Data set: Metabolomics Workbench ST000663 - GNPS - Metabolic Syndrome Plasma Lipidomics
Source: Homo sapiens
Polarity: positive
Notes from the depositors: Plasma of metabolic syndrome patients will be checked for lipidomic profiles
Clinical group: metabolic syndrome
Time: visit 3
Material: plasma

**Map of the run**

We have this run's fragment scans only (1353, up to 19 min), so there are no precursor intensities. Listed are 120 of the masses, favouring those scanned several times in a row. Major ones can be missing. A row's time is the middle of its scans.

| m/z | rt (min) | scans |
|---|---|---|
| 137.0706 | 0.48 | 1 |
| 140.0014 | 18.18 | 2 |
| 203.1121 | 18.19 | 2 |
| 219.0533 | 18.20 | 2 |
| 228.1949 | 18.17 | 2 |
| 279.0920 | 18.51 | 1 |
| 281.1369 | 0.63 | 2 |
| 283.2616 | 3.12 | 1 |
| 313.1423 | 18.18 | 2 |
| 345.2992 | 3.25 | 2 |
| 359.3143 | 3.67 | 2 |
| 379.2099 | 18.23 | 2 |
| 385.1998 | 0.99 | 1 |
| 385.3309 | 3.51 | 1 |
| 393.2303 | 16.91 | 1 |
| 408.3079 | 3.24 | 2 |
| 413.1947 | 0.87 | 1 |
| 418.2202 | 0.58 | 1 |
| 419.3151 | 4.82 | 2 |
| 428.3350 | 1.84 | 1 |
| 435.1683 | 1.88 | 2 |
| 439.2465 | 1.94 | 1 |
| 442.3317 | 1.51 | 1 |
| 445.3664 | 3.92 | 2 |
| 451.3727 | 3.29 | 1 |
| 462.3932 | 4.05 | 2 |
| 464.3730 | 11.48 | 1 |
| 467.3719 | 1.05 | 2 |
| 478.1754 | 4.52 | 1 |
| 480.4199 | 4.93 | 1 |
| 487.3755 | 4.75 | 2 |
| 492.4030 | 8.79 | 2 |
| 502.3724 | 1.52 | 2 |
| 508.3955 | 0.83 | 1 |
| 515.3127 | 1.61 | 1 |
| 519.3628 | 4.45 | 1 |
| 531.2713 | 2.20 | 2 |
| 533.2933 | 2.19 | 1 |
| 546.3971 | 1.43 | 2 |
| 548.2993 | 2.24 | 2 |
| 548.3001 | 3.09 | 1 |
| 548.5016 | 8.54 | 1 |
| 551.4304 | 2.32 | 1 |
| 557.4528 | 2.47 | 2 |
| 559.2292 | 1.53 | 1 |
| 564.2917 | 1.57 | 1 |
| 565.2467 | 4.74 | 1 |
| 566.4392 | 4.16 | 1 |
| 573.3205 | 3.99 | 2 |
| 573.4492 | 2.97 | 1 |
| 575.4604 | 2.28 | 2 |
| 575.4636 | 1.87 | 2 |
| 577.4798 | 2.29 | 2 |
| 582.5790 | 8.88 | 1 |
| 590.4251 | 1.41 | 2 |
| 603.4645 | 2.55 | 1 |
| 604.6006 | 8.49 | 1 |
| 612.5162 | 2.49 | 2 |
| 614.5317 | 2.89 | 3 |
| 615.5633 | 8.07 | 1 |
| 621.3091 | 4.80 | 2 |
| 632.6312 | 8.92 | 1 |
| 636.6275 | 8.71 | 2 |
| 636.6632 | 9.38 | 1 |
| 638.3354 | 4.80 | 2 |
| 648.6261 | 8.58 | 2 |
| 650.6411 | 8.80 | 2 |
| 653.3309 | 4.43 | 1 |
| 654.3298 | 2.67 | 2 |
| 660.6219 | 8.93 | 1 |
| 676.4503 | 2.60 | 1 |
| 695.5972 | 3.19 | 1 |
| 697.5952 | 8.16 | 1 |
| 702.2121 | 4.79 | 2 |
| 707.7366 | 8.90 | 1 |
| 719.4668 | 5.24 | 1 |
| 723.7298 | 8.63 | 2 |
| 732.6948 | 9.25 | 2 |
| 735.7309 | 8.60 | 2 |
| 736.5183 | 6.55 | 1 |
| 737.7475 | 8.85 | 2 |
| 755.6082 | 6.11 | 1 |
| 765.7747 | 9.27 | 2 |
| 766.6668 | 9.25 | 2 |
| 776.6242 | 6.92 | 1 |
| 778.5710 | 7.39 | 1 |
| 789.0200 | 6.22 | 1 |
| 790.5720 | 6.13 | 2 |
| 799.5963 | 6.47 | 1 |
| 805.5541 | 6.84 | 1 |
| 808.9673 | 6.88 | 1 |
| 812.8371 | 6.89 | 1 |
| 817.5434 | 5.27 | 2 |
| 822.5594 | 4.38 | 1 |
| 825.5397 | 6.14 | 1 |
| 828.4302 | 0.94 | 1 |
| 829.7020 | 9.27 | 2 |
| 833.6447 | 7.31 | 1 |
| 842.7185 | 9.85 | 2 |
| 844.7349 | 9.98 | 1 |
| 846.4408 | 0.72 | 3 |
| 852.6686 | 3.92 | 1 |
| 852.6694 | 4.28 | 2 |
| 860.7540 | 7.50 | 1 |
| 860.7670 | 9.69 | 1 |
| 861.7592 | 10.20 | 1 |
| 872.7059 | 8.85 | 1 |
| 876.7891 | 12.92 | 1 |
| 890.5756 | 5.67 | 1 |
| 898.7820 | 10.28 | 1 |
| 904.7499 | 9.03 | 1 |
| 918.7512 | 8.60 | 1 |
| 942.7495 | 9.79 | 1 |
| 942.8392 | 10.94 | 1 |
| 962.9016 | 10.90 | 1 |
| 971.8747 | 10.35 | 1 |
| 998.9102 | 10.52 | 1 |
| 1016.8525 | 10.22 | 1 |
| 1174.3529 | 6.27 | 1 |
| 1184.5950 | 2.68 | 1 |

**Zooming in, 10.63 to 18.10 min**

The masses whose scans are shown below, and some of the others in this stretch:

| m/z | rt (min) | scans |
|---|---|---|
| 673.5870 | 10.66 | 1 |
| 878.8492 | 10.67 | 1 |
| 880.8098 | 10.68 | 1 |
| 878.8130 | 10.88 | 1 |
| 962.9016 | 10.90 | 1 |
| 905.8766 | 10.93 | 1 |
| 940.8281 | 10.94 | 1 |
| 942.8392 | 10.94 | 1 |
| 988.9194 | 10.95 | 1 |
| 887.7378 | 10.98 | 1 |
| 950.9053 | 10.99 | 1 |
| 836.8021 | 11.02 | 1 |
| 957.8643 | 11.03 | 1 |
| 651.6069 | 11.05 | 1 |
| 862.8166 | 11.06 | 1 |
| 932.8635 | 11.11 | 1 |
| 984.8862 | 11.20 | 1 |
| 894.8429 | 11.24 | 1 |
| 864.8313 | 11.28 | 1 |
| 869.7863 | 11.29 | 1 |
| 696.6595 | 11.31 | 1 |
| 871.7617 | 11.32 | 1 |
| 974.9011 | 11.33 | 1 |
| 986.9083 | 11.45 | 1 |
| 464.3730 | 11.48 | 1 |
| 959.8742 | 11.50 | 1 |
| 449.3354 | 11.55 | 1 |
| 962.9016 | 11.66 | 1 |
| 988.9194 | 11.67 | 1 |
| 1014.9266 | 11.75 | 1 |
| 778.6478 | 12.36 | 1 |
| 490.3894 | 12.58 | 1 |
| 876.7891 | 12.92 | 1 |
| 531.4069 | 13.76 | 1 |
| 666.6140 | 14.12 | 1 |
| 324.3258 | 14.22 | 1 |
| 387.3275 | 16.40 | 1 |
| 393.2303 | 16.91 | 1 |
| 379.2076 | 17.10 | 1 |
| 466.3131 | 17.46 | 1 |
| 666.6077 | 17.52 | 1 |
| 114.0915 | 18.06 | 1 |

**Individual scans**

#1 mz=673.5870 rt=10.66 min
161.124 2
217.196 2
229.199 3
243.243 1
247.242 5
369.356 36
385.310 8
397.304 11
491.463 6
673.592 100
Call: Tentative composition C47H77O2+.

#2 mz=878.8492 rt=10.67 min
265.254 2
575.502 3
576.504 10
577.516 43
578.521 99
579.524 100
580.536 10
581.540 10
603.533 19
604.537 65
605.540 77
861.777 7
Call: Tentative composition C56H112NO5+. Some main peaks are unassigned, so the spectrum may be mixed.

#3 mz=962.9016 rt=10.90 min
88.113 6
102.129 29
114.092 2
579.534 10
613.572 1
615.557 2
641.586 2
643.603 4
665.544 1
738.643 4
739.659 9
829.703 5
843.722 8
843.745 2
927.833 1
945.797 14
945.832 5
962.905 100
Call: Tentative composition C61H120NO6+. This scan alone may not settle the call.

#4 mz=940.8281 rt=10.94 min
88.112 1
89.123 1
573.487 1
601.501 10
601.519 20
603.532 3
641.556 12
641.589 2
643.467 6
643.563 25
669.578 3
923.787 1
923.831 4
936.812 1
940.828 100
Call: Composition C60H110NO6+; not identified further. Estimated probability 0.96.
Assigned peaks: 940.828: C60H110NO6+ (precursor) | 923.831: C60H109NO5+• | 669.578: C44H77O4+ | 643.563: C42H75O4+ | 641.589: C43H77O3+ | 603.532: C39H71O4+ | 601.519: C39H69O4+ | 573.487: C37H65O4+

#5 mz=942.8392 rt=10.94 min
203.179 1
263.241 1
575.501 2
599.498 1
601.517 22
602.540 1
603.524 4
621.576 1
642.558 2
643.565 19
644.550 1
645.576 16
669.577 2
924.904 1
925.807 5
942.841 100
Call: Composition C60H110NO6+; not identified further. The selected precursor is its M+2 isotope peak. Estimated probability 0.92.

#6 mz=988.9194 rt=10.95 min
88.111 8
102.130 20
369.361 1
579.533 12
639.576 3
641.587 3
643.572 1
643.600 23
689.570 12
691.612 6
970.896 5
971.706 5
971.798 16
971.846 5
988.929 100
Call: Tentative composition C63H122NO6+. This scan alone may not settle the call.

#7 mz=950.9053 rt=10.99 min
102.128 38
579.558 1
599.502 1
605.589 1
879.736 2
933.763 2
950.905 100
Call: Tentative composition C60H120NO6+. Estimated probability 0.61.

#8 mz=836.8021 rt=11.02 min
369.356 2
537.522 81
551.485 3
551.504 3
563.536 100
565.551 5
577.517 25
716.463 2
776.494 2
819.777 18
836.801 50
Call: Composition C53H106NO5+; not identified further. This scan alone may not settle the call.

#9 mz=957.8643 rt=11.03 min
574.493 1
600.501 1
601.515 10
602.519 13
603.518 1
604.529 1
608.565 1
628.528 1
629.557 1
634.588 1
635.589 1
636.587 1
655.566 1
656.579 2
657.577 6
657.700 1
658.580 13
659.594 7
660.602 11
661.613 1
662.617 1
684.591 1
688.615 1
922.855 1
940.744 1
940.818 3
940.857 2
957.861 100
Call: Composition C61H114NO6+; not identified further. The selected precursor is its M+1 isotope peak. Estimated probability 0.90.

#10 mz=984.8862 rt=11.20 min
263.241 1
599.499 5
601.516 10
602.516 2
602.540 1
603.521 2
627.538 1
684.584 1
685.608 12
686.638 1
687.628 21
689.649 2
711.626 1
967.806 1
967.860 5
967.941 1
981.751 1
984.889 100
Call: Composition C63H118NO6+; not identified further. Estimated probability 1.00.
Assigned peaks: 984.889: C63H118NO6+ (precursor) | 711.626: C47H83O4+ | 687.628: C45H83O4+ | 601.516: C39H69O4+

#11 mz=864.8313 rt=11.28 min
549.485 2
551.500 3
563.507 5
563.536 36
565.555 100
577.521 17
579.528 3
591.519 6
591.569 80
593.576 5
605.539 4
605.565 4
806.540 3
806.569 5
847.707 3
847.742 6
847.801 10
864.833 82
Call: Tentative composition C55H110NO5+.
Assigned peaks: 864.833: C55H110NO5+ (precursor) | 591.569: C39H75O3+ | 565.555: C37H73O3+

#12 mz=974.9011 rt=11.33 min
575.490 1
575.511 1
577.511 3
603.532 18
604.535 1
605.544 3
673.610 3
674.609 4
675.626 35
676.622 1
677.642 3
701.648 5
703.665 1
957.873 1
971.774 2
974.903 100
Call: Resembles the [M+NH4]+ spectrum of TG 56:2 (m/z 932.8641); the precursor differs by +C3H6. Formula C62H116O6, [M+NH4]+. Suggests C3H6 more (longer chain). Treat the relationship as a lead only.
Assigned peaks: 974.903: C62H120NO6+ (precursor) | 603.532: C39H71O4+

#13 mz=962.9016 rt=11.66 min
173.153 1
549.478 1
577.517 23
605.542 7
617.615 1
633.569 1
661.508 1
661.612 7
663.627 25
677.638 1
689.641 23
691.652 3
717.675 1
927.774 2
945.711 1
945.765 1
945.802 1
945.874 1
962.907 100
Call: Composition C61H120NO6+; not identified further. Estimated probability 1.00.
Assigned peaks: 962.907: C61H120NO6+ (precursor) | 717.675: C47H89O4+ | 689.641: C45H85O4+ | 663.627: C43H83O4+ | 661.612: C43H81O4+ | 605.542: C38H71NO4+• | 577.517: C37H69O4+

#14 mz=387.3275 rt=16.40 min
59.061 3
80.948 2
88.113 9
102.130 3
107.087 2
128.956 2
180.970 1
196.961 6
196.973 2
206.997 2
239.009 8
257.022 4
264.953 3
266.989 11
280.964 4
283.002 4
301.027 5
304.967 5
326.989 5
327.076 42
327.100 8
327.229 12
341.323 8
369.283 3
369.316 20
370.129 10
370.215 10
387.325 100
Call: Mass differences fit CH2O2 to 341.323. Low-mass fragments fit 88.113 C5H14N+, 59.061 C2H7N2+.

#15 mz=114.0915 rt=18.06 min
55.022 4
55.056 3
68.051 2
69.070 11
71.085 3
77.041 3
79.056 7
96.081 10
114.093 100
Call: Mass differences fit H2O to 96.081, CH3NO to 69.070, C2H6O to 68.051. Low-mass fragments fit 96.081 C6H10N+, 71.085 C5H11+, 69.070 C5H9+.

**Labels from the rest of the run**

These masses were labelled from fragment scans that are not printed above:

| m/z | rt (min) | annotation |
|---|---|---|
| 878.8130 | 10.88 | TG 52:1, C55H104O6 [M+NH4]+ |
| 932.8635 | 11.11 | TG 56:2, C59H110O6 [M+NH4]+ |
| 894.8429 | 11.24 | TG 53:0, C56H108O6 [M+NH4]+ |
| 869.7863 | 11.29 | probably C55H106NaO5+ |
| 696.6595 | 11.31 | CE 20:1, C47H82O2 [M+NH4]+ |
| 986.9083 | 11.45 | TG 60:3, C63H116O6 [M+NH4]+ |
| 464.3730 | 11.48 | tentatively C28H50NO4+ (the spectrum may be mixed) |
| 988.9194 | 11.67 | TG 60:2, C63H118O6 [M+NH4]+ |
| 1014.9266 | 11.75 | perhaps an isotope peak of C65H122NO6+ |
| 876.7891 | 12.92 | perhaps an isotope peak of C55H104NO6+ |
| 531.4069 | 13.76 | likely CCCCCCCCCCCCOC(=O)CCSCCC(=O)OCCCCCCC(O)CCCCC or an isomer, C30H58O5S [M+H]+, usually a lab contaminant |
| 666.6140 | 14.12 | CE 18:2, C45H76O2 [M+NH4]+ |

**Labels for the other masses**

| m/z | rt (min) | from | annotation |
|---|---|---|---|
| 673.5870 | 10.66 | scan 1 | tentatively C47H77O2+ |
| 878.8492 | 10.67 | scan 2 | tentatively C56H112NO5+ (the spectrum may be mixed) |
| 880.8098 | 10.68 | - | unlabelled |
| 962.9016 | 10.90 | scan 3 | tentatively C61H120NO6+ |
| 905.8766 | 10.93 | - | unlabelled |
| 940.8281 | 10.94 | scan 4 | C60H110NO6+ |
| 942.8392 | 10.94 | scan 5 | perhaps an isotope peak of C60H110NO6+ |
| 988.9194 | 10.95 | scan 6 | tentatively C63H122NO6+ |
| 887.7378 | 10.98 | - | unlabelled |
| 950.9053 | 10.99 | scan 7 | tentatively C60H120NO6+ |
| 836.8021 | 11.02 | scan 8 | probably C53H106NO5+ |
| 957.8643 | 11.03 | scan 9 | perhaps an isotope peak of C61H114NO6+ |
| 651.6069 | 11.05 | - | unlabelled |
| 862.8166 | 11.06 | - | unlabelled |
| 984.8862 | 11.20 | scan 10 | C63H118NO6+ |
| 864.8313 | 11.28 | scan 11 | tentatively C55H110NO5+ |
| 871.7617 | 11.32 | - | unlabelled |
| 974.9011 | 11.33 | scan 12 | probably C62H116O6 [M+NH4]+ |
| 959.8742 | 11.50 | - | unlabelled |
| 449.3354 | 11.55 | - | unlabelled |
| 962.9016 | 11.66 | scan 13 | C61H120NO6+ |
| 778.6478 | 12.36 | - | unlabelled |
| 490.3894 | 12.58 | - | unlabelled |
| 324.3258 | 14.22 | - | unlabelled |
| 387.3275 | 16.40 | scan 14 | unlabelled |
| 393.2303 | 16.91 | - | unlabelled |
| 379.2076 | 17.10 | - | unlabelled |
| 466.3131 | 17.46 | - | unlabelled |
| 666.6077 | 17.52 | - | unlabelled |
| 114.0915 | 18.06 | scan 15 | unlabelled |